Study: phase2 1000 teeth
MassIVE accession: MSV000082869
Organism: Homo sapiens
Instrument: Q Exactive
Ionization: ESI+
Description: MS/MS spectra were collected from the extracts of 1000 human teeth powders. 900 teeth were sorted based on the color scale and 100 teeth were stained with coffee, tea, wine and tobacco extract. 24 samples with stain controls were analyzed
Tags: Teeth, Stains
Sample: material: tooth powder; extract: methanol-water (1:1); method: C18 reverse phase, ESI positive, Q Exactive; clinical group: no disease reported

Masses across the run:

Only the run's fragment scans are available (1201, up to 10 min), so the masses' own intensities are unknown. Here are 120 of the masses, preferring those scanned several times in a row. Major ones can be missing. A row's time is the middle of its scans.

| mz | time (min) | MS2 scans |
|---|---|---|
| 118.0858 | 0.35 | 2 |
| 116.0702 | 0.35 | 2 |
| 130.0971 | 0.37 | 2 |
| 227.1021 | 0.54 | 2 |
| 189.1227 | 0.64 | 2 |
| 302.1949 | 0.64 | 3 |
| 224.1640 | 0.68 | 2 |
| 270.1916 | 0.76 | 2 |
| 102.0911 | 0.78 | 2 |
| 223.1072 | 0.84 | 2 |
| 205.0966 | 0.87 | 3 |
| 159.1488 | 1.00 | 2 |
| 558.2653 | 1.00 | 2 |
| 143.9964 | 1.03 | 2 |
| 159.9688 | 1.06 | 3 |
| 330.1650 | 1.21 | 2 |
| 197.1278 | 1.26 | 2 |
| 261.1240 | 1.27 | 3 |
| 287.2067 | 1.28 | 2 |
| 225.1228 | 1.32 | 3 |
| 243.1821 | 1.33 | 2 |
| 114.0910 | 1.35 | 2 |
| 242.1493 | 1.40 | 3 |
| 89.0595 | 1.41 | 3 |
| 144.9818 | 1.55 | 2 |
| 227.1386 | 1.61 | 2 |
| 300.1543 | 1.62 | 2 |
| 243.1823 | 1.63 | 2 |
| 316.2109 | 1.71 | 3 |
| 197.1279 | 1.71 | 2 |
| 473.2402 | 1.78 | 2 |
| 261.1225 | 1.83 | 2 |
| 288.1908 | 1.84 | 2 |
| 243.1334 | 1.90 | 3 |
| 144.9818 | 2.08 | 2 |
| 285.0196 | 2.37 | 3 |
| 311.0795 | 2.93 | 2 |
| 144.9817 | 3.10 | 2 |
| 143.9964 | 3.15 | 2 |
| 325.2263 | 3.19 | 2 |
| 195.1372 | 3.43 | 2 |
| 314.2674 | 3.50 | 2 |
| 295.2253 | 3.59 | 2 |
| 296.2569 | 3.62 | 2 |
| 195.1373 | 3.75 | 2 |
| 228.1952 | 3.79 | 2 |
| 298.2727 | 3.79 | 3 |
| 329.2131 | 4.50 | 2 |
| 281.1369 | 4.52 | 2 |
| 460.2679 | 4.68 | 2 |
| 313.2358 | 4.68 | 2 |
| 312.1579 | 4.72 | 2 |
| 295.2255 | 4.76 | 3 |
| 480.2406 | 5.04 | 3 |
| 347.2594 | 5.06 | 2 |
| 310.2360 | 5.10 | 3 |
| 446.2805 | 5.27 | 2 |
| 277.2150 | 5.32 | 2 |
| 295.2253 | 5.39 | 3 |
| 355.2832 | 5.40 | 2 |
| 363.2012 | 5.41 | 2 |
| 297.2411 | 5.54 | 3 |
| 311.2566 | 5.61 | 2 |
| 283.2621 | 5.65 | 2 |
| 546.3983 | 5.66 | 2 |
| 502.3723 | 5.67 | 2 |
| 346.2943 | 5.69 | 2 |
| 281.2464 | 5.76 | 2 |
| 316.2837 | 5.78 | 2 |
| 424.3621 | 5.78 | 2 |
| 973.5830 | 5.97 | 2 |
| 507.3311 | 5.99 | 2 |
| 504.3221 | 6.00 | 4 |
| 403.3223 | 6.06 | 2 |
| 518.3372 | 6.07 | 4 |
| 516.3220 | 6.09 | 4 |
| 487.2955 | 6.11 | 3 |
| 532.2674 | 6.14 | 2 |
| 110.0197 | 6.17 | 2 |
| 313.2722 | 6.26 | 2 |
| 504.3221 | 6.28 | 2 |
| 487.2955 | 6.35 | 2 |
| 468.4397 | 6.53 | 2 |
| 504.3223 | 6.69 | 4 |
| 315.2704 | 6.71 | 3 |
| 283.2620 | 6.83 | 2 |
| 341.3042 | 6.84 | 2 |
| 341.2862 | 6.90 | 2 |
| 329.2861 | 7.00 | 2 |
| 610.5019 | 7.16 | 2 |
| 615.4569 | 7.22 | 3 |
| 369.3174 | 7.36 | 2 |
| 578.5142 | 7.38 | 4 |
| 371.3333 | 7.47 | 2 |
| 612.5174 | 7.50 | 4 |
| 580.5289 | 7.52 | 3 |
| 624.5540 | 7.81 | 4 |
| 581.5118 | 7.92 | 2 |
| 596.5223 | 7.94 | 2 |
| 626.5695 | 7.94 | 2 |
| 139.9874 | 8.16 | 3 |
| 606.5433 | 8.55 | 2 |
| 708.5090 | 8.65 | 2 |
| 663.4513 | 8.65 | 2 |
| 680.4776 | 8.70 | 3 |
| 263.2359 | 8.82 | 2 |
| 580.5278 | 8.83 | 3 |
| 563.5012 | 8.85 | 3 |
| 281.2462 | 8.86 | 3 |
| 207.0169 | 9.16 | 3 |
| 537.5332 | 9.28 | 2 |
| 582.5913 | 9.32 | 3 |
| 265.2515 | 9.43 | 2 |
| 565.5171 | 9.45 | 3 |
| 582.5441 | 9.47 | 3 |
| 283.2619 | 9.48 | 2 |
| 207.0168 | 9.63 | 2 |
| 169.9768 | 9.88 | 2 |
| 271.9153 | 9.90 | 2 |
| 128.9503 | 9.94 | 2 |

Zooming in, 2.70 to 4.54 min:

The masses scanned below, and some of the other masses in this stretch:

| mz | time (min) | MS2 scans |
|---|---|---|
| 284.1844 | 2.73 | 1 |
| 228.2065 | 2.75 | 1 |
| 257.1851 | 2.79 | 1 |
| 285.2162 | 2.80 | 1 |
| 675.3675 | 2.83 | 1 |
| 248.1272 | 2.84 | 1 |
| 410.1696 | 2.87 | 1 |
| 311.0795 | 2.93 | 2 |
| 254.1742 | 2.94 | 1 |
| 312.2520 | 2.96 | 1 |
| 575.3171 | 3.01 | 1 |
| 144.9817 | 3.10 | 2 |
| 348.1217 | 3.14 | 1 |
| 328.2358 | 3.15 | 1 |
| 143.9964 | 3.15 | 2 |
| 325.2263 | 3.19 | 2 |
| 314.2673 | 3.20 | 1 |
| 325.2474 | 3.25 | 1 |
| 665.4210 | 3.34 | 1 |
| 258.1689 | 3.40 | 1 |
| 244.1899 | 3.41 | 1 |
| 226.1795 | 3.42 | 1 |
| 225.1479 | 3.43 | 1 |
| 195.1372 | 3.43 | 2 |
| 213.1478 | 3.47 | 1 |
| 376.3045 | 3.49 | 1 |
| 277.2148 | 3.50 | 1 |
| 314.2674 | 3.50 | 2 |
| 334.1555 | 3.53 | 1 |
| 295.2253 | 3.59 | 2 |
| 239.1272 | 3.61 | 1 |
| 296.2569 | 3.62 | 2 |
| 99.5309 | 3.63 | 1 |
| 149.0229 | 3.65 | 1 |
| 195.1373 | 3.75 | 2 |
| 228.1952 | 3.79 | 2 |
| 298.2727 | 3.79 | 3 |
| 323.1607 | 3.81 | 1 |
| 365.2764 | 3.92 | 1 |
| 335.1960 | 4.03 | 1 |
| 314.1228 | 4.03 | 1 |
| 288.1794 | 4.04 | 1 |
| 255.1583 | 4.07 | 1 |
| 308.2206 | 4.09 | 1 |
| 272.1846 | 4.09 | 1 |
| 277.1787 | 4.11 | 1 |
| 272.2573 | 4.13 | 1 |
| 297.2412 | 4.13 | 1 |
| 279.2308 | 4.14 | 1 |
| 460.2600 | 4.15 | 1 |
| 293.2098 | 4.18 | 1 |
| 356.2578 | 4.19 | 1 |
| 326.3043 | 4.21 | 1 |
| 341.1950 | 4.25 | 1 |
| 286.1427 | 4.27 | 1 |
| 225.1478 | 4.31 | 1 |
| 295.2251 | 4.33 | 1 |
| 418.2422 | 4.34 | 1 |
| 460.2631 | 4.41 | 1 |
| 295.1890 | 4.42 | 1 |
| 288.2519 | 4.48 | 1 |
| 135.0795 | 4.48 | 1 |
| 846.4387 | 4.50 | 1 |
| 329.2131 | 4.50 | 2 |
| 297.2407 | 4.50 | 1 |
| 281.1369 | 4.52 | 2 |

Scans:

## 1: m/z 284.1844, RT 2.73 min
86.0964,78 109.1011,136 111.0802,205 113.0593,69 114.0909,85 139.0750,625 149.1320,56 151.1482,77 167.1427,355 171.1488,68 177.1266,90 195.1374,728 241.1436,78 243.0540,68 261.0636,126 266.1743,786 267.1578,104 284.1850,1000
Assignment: Ion formula C15H26NO4+; adduct and structure open.
Assigned peaks: 284.1850 precursor; 267.1578 C15H23O4+ loss of NH3; 266.1743 C15H24NO3+ loss of H2O; 241.1436 C13H21O4+ loss of C2H5N; 195.1374 C12H19O2+ loss of C3H7NO2; 177.1266 C12H17O+; 167.1427 C11H19O+; 151.1482 C11H19+; 149.1320 C11H17+; 139.0750 C8H11O2+; 114.0909 C6H12NO+; 113.0593 C6H9O2+; 111.0802 C7H11O+; 109.1011 C8H13+; 86.0964 C5H12N+

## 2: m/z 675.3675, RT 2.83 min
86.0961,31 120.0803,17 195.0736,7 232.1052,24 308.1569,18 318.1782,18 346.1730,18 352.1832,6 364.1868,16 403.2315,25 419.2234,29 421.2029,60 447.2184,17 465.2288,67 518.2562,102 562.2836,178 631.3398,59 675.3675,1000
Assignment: Likely formula C31H52N6O9 ([M+Na]+, ion C31H52N6NaO9+).
Assigned peaks: 675.3675 precursor; 631.3398 C29H48N6NaO8+ loss of C2H4O; 518.2562 C23H37N5NaO7+; 346.1730 C16H25N3NaO4+; 318.1782 C15H25N3NaO3+; 232.1052 C10H15N3NaO2+; 120.0803 C8H10N+; 86.0961 C5H12N+

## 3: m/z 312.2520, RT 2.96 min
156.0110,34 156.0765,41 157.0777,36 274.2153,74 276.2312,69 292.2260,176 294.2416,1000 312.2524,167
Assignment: Ion formula C18H34NO3+; adduct and structure open.
Assigned peaks: 312.2524 precursor; 294.2416 C18H32NO2+ loss of H2O; 276.2312 C18H30NO+ loss of 2 H2O

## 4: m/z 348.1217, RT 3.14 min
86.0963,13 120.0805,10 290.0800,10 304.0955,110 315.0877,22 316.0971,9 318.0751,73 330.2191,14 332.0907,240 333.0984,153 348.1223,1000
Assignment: Putatively Chelerythrine (C21H18NO4, [M]+): c1cc2c3ccc(OC)c(OC)c3c[n+](C)c2c2cc3c(cc12)OCO3. Belongs to Alkaloids and derivatives > Benzophenanthridine alkaloids.
Assigned peaks: 348.1223 precursor; 333.0984 C20H15NO4+•; 332.0907 C20H14NO4+ loss of CH4; 318.0751 C19H12NO4+ loss of C2H6; 316.0971 C20H14NO3+ loss of CH4O; 304.0955 C19H14NO3+ loss of C2H4O; 290.0800 C18H12NO3+ loss of C3H6O

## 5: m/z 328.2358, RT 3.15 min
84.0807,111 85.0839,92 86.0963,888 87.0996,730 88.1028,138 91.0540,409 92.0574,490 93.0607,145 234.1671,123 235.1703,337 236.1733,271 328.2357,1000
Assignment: Fragments with one fitting formula: 91.0540 C7H7+, 86.0963 C5H12N+, 84.0807 C5H10N+. Commonly read as 91.0540 (benzyl or tropylium), 86.0963 (leucine or isoleucine immonium), though other structures fit. No formula scored well. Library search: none.

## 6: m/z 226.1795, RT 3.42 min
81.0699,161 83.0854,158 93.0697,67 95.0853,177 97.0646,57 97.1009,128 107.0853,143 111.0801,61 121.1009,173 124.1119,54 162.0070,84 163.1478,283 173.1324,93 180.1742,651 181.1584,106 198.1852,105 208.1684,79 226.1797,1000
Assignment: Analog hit: Brassylic acid | O=C(O)CCCCCCCCCCCC(=O)O | [M+H-H2O]+ | delta -0.9840 | +HN -O. That gives C13H24NO2+. The link is tentative.
Assigned peaks: 226.1797 precursor; 208.1684 C13H22NO+ loss of H2O; 181.1584 C12H21O+ loss of CH3NO; 180.1742 C12H22N+ loss of CH2O2; 173.1324 C13H17+ loss of 2 H2O + NH3; 163.1478 C12H19+ loss of CH5NO2; 124.1119 C8H14N+; 121.1009 C9H13+; 111.0801 C7H11O+; 107.0853 C8H11+; 97.1009 C7H13+; 97.0646 C6H9O+; 95.0853 C7H11+; 93.0697 C7H9+; 83.0854 C6H11+; 81.0699 C6H9+

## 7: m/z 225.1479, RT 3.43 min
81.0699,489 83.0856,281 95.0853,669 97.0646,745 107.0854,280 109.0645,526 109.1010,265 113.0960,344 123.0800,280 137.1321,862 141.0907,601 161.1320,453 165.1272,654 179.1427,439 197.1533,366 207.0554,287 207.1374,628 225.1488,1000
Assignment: Ion formula C13H21O3+; adduct and structure open.
Assigned peaks: 225.1488 precursor; 207.1374 C13H19O2+ loss of H2O; 197.1533 C12H21O2+ loss of CO; 179.1427 C12H19O+ loss of CH2O2; 165.1272 C11H17O+ loss of C2H4O2; 161.1320 C12H17+ loss of CH2O2 + H2O; 141.0907 C8H13O2+ loss of C5H8O; 137.1321 C10H17+ loss of C3H4O3; 123.0800 C8H11O+; 113.0960 C7H13O+; 109.1010 C8H13+; 109.0645 C7H9O+; 107.0854 C8H11+; 97.0646 C6H9O+; 95.0853 C7H11+; 83.0856 C6H11+; 81.0699 C6H9+

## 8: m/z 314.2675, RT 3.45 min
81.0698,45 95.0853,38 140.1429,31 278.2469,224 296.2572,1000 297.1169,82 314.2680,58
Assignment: Likely formula C18H35NO3 ([M+H]+, ion C18H36NO3+). Likely class: Fatty Acyls.
Assigned peaks: 314.2680 precursor; 296.2572 C18H34NO2+ loss of H2O; 278.2469 C18H32NO+ loss of 2 H2O; 81.0698 C6H9+

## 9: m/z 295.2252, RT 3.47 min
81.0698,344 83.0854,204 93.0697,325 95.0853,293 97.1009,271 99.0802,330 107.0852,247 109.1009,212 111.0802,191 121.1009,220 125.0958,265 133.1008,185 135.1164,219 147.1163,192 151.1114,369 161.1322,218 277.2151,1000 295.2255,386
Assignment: Ion formula C18H31O3+; adduct and structure open.
Assigned peaks: 295.2255 precursor; 277.2151 C18H29O2+ loss of H2O; 161.1322 C12H17+; 151.1114 C10H15O+; 147.1163 C11H15+; 135.1164 C10H15+; 133.1008 C10H13+; 125.0958 C8H13O+; 121.1009 C9H13+; 111.0802 C7H11O+; 109.1009 C8H13+; 107.0852 C8H11+; 99.0802 C6H11O+; 97.1009 C7H13+; 95.0853 C7H11+; 93.0697 C7H9+; 83.0854 C6H11+; 81.0698 C6H9+

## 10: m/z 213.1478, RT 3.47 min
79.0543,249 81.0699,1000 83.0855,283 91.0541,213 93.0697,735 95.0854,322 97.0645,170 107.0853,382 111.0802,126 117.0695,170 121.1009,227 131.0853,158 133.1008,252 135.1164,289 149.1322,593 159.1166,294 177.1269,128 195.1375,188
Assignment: Ion formula C12H21O3+; adduct and structure open.
Assigned peaks: 195.1375 C12H19O2+ loss of H2O; 177.1269 C12H17O+ loss of 2 H2O; 159.1166 C12H15+ loss of 3 H2O; 149.1322 C11H17+ loss of CH2O2 + H2O; 135.1164 C10H15+ loss of C2H6O3; 133.1008 C10H13+; 131.0853 C10H11+; 121.1009 C9H13+ loss of C3H8O3; 117.0695 C9H9+; 111.0802 C7H11O+; 107.0853 C8H11+; 97.0645 C6H9O+; 95.0854 C7H11+; 93.0697 C7H9+; 91.0541 C7H7+; 83.0855 C6H11+; 81.0699 C6H9+; 79.0543 C6H7+

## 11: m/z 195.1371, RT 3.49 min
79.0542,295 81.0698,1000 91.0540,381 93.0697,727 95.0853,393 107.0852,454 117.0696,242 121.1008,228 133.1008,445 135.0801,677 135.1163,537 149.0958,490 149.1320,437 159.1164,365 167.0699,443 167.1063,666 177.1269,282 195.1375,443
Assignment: Ion formula C12H19O2+; adduct and structure open.
Assigned peaks: 195.1375 precursor; 177.1269 C12H17O+ loss of H2O; 167.1063 C10H15O2+ loss of C2H4; 159.1164 C12H15+ loss of 2 H2O; 149.1320 C11H17+ loss of CH2O2; 149.0958 C10H13O+ loss of C2H6O; 135.1163 C10H15+ loss of C2H4O2; 135.0801 C9H11O+ loss of C3H8O; 133.1008 C10H13+ loss of C2H6O2; 121.1008 C9H13+ loss of C3H6O2; 117.0696 C9H9+; 107.0852 C8H11+ loss of C4H8O2; 95.0853 C7H11+; 93.0697 C7H9+; 91.0540 C7H7+; 81.0698 C6H9+; 79.0542 C6H7+

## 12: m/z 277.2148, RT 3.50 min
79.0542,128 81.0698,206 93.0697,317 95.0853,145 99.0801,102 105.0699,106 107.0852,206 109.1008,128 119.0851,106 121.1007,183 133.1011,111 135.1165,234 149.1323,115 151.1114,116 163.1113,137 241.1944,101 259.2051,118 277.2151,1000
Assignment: Ion formula C18H29O2+; adduct and structure open.
Assigned peaks: 277.2151 precursor; 259.2051 C18H27O+ loss of H2O; 241.1944 C18H25+ loss of 2 H2O; 163.1113 C11H15O+; 151.1114 C10H15O+; 149.1323 C11H17+; 135.1165 C10H15+; 133.1011 C10H13+; 121.1007 C9H13+; 119.0851 C9H11+; 109.1008 C8H13+; 107.0852 C8H11+; 105.0699 C8H9+; 99.0801 C6H11O+; 95.0853 C7H11+; 93.0697 C7H9+; 81.0698 C6H9+; 79.0542 C6H7+

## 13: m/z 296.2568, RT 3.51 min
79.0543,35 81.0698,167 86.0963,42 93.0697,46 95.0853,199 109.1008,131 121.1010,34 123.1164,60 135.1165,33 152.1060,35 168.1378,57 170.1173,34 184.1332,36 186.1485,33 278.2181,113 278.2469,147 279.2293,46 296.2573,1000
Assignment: Ion formula C18H34NO2+; adduct and structure open.
Assigned peaks: 296.2573 precursor; 278.2469 C18H32NO+ loss of H2O; 186.1485 C10H20NO2+; 184.1332 C10H18NO2+; 170.1173 C9H16NO2+; 168.1378 C10H18NO+; 152.1060 C9H14NO+; 135.1165 C10H15+; 123.1164 C9H15+; 121.1010 C9H13+; 109.1008 C8H13+; 95.0853 C7H11+; 93.0697 C7H9+; 86.0963 C5H12N+; 81.0698 C6H9+; 79.0543 C6H7+

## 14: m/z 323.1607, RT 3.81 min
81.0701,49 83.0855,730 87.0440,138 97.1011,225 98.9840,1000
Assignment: Likely formula C14H27O6P ([M+H]+, ion C14H28O6P+). Likely class: Organic phosphoric acids and derivatives.
Structure candidates for C14H27O6P [M+H]+, most likely first: 10-Methacryloyloxydecyl dihydrogen phosphate, C=C(C)C(=O)OCCCCCCCCCCOP(=O)(O)O 0.46; 10-phosphonooxydecyl but-2-enoate, CC=CC(=O)OCCCCCCCCCCOP(=O)(O)O 0.10; 2-phosphonooxydecyl 2-methylprop-2-enoate, C=C(C)C(=O)OCC(CCCCCCCC)OP(=O)(O)O 0.03; not listed 0.41
Assigned peaks: 98.9840 H4O4P+; 97.1011 C7H13+; 87.0440 C4H7O2+; 83.0855 C6H11+; 81.0701 C6H9+

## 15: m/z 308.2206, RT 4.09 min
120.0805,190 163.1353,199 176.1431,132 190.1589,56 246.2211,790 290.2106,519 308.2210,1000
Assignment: Likely formula C18H29NO3 ([M+H]+, ion C18H30NO3+).
Assigned peaks: 308.2210 precursor; 290.2106 C18H28NO2+ loss of H2O; 246.2211 C17H28N+ loss of CH2O3; 190.1589 C13H20N+; 176.1431 C12H18N+; 163.1353 C11H17N+•; 120.0805 C8H10N+

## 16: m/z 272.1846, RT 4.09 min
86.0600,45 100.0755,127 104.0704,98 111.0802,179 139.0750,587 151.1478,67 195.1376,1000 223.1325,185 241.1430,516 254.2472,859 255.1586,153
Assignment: Likely formula C14H22O4 ([M+NH4]+, ion C14H26NO4+).
Assigned peaks: 255.1586 C14H23O4+ loss of NH3; 241.1430 C13H21O4+ loss of CH5N; 223.1325 C13H19O3+; 195.1376 C12H19O2+ loss of C2H7NO2; 151.1478 C11H19+; 139.0750 C8H11O2+; 111.0802 C7H11O+

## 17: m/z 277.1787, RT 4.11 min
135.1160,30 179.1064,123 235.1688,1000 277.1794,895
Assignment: Ion formula C17H25O3+; adduct and structure open.
Assigned peaks: 277.1794 precursor; 235.1688 C15H23O2+ loss of C2H2O; 179.1064 C11H15O2+ loss of C6H10O

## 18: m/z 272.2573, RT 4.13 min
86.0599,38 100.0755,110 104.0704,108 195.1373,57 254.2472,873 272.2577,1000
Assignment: Likely formula C16H33NO2 ([M+H]+, ion C16H34NO2+).
Structure candidates for C16H33NO2 [M+H]+, most likely first: CCCCCCCCCCCCN1CCOC(O)C1 (in silico) 0.11; not listed 0.89
Assigned peaks: 272.2577 precursor; 254.2472 C16H32NO+ loss of H2O; 104.0704 C4H10NO2+; 100.0755 C5H10NO+; 86.0599 C4H8NO+

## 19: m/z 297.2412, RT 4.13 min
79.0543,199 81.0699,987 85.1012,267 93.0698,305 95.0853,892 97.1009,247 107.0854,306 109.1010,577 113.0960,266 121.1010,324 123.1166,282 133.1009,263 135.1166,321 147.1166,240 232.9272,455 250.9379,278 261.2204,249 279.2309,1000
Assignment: Ion formula C18H33O3+; adduct and structure open.
Assigned peaks: 279.2309 C18H31O2+ loss of H2O; 261.2204 C18H29O+ loss of 2 H2O; 147.1166 C11H15+; 135.1166 C10H15+; 133.1009 C10H13+; 123.1166 C9H15+; 121.1010 C9H13+; 113.0960 C7H13O+; 109.1010 C8H13+; 107.0854 C8H11+; 97.1009 C7H13+; 95.0853 C7H11+; 93.0698 C7H9+; 85.1012 C6H13+; 81.0699 C6H9+; 79.0543 C6H7+

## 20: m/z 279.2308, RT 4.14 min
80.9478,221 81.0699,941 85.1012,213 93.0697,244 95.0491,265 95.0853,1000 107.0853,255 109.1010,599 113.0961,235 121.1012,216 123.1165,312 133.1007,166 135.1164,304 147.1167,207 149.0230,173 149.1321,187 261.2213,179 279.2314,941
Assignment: Level 3: C18H30O2 | [M+H]+ | FA 18:3 or isomer. Double-bond position and branching are not determined.
Assigned peaks: 279.2314 precursor; 261.2213 C18H29O+ loss of H2O; 149.1321 C11H17+; 147.1167 C11H15+; 135.1164 C10H15+; 133.1007 C10H13+; 123.1165 C9H15+; 121.1012 C9H13+; 109.1010 C8H13+; 107.0853 C8H11+; 95.0853 C7H11+; 93.0697 C7H9+; 81.0699 C6H9+

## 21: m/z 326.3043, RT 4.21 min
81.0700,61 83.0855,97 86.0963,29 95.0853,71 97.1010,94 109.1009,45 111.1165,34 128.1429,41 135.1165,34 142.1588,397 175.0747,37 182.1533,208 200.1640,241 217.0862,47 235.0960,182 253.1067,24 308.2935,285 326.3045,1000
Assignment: Ion formula C20H40NO2+; adduct and structure open.
Assigned peaks: 326.3045 precursor; 308.2935 C20H38NO+ loss of H2O; 200.1640 C11H22NO2+; 182.1533 C11H20NO+; 142.1588 C9H20N+; 135.1165 C10H15+; 128.1429 C8H18N+; 111.1165 C8H15+; 109.1009 C8H13+; 97.1010 C7H13+; 95.0853 C7H11+; 86.0963 C5H12N+; 83.0855 C6H11+; 81.0700 C6H9+

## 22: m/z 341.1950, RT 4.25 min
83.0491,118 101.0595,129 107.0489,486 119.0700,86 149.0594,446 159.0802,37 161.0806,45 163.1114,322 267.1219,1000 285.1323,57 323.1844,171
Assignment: Ion formula C18H29O6+; adduct and structure open. Likely class: Benzene and substituted derivatives.
Assigned peaks: 323.1844 C18H27O5+ loss of H2O; 285.1323 C14H21O6+ loss of C4H8; 267.1219 C14H19O5+ loss of C4H10O; 163.1114 C11H15O+; 161.0806 C7H13O4+; 149.0594 C9H9O2+; 119.0700 C5H11O3+; 107.0489 C7H7O+; 101.0595 C5H9O2+; 83.0491 C5H7O+

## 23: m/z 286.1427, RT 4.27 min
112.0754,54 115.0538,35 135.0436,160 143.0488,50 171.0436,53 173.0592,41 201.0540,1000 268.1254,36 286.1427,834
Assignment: [M+H]+, C17H19NO3, O=C(C=CC=Cc1ccc2c(c1)OCO2)N1CCCCC1, Piperine [level 2]. (Alkaloids and derivatives).
Assigned peaks: 286.1427 precursor; 201.0540 C12H9O3+ (*C(=O)C=CC=Cc1ccc2c(c1)OCO2); 173.0592 C11H9O2+ (*C=CC=Cc1ccc2c(c1)OCO2); 171.0436 C11H7O2+; 143.0488 C10H7O+; 135.0436 C8H7O2+; 115.0538 C9H7+; 112.0754 C6H10NO+ (*C(=O)N1CCCCC1)

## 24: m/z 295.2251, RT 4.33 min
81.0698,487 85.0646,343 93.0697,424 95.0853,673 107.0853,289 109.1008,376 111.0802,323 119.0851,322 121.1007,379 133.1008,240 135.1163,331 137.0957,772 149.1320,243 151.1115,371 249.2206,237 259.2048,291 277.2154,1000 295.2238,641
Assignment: [M+H]+ of C18H30O3. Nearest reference: FA 18:3;O; the fit is partial. The places of the oxygens and of any double bond are not determined. Class: fatty acid.
Assigned peaks: 295.2238 precursor; 277.2154 C18H29O2+ loss of H2O; 259.2048 C18H27O+ loss of 2 H2O; 249.2206 C17H29O+ loss of CH2O2; 151.1115 C10H15O+; 149.1320 C11H17+; 137.0957 C9H13O+; 135.1163 C10H15+; 133.1008 C10H13+; 121.1007 C9H13+; 119.0851 C9H11+; 111.0802 C7H11O+; 109.1008 C8H13+; 107.0853 C8H11+; 95.0853 C7H11+; 93.0697 C7H9+; 81.0698 C6H9+

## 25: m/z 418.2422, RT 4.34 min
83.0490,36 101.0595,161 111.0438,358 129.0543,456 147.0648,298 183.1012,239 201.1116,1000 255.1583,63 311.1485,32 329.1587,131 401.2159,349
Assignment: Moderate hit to (AA-BD)2 cylic, O=C1CCCCC(=O)OCCCCOC(=O)CCCCC(=O)OCCCCO1; C20H32O8 as [M+NH4]+. The formula is firmer than the structure.
Assigned peaks: 401.2159 C20H33O8+ loss of NH3; 255.1583 C14H23O4+; 201.1116 C10H17O4+; 183.1012 C10H15O3+; 147.0648 C6H11O4+; 129.0543 C6H9O3+; 111.0438 C6H7O2+; 101.0595 C5H9O2+; 83.0490 C5H7O+

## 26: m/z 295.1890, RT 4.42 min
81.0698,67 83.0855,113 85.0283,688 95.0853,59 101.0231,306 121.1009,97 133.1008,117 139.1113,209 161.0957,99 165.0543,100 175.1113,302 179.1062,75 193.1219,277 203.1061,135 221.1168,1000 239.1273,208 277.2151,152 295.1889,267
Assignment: Likely formula C17H26O4 ([M+H]+, ion C17H27O4+).
Assigned peaks: 295.1889 precursor; 239.1273 C13H19O4+ loss of C4H8; 221.1168 C13H17O3+ loss of C4H10O; 193.1219 C12H17O2+; 179.1062 C11H15O2+; 175.1113 C12H15O+; 165.0543 C9H9O3+; 161.0957 C11H13O+; 139.1113 C9H15O+; 133.1008 C10H13+; 121.1009 C9H13+; 101.0231 C4H5O3+; 95.0853 C7H11+; 85.0283 C4H5O2+; 83.0855 C6H11+; 81.0698 C6H9+

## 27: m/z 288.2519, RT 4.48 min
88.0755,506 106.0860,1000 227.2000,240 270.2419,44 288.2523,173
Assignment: Lauryl diethanolamide, CCCCCCCCCCCC(=O)N(CCO)CCO or a close isomer (C16H33NO3, [M+H]+). Likely class: Fatty Acyls.
Structure candidates for C16H33NO3 [M+H]+, most likely first: Lauryl diethanolamide, CCCCCCCCCCCC(=O)N(CCO)CCO 0.16; not listed 0.84
Assigned peaks: 288.2523 precursor; 270.2419 C16H32NO2+ loss of H2O; 227.2000 C14H27O2+ loss of C2H7NO; 106.0860 C4H12NO2+; 88.0755 C4H10NO+

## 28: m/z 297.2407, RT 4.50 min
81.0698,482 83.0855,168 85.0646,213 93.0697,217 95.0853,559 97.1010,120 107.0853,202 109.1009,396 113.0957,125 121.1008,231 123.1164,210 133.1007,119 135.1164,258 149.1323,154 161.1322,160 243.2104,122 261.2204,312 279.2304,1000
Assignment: Ion formula C18H33O3+; adduct and structure open.
Assigned peaks: 279.2304 C18H31O2+ loss of H2O; 261.2204 C18H29O+ loss of 2 H2O; 243.2104 C18H27+ loss of 3 H2O; 161.1322 C12H17+; 149.1323 C11H17+; 135.1164 C10H15+; 133.1007 C10H13+; 123.1164 C9H15+; 121.1008 C9H13+; 113.0957 C7H13O+; 109.1009 C8H13+; 107.0853 C8H11+; 97.1010 C7H13+; 95.0853 C7H11+; 93.0697 C7H9+; 85.0646 C5H9O+; 83.0855 C6H11+; 81.0698 C6H9+

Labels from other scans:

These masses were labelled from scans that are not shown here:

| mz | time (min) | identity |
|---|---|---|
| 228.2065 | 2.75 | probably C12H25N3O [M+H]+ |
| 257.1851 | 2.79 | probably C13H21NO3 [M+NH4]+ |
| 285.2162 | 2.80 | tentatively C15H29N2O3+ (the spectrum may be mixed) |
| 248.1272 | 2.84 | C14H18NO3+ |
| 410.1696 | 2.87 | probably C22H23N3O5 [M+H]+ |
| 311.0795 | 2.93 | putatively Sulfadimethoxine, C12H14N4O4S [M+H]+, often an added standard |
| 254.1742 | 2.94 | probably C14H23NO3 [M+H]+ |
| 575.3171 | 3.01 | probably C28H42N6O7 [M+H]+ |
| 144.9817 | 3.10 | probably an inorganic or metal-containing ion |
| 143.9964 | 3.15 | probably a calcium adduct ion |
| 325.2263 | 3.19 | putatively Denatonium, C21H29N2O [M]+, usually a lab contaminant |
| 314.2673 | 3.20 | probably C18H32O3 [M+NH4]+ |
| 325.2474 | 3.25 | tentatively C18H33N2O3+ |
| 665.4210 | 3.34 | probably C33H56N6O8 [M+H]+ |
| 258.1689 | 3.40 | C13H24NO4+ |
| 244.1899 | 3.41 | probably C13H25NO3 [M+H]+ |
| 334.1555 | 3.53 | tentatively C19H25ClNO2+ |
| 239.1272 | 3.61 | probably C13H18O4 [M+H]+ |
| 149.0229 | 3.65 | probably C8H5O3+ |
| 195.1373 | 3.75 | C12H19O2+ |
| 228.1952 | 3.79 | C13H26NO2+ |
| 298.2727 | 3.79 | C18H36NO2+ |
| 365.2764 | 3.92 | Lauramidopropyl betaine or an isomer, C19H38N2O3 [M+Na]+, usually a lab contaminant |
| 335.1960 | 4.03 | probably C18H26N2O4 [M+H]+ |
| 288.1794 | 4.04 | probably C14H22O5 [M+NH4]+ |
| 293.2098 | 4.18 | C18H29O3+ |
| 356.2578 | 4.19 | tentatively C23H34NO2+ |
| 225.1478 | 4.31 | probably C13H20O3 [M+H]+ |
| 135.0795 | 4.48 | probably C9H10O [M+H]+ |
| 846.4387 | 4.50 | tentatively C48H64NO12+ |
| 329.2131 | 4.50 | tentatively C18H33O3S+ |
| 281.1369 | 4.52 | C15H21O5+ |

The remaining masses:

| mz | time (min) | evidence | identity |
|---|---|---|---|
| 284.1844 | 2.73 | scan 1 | C15H26NO4+ |
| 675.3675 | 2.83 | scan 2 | probably C31H52N6O9 [M+Na]+ |
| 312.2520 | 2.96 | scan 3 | C18H34NO3+ |
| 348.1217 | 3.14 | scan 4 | putatively Chelerythrine, C21H18NO4 [M]+ |
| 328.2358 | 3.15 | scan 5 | no label |
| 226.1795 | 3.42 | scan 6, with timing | probably [M+H-H2O]+ of the molecule that gives 244.1899 (C13H25NO3) |
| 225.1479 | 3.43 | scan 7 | C13H21O3+ |
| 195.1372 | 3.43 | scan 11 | C12H19O2+ |
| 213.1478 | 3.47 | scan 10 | C12H21O3+ |
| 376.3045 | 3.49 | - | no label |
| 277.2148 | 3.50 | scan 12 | C18H29O2+ |
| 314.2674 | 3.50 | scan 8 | probably C18H35NO3 [M+H]+ |
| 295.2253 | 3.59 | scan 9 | C18H31O3+ |
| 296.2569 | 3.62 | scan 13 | C18H34NO2+ |
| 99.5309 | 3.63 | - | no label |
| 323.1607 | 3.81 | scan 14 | probably C14H27O6P [M+H]+ |
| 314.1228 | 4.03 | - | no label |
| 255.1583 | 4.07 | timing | probably [M+H]+ of the molecule that gives 272.1846 (C14H22O4) |
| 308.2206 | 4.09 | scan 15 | probably C18H29NO3 [M+H]+ |
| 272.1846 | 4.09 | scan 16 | probably C14H22O4 [M+NH4]+ |
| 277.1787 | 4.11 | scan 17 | C17H25O3+ |
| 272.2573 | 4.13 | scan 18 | probably C16H33NO2 [M+H]+ |
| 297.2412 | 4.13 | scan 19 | C18H33O3+ |
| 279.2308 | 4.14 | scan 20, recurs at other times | tentatively FA 18:3 or an isomer, C18H30O2 [M+H]+ (perhaps background, or a peak's tail) |
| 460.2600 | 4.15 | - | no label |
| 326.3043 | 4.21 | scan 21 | C20H40NO2+ |
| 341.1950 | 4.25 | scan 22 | C18H29O6+ |
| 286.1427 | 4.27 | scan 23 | putatively Piperine, C17H19NO3 [M+H]+ |
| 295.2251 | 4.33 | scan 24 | tentatively FA 18:3;O or an isomer, C18H30O3 [M+H]+ |
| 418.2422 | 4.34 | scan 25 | tentatively (AA-BD)2 cylic or an isomer, C20H32O8 [M+NH4]+, usually a lab contaminant |
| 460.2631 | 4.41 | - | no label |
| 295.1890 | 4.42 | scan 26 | probably C17H26O4 [M+H]+ |
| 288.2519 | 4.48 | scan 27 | Lauryl diethanolamide or an isomer, C16H33NO3 [M+H]+, usually a lab contaminant |
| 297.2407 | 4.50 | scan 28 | C18H33O3+ |

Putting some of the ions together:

- At 3.41 min, 2 masses probably come from one molecule, C13H25NO3: 244.1899 [M+H]+ and 226.1795 [M+H-H2O]+.
- At 4.09 min, 2 masses probably come from one molecule, C14H22O4: 272.1846 [M+NH4]+ and 255.1583 [M+H]+.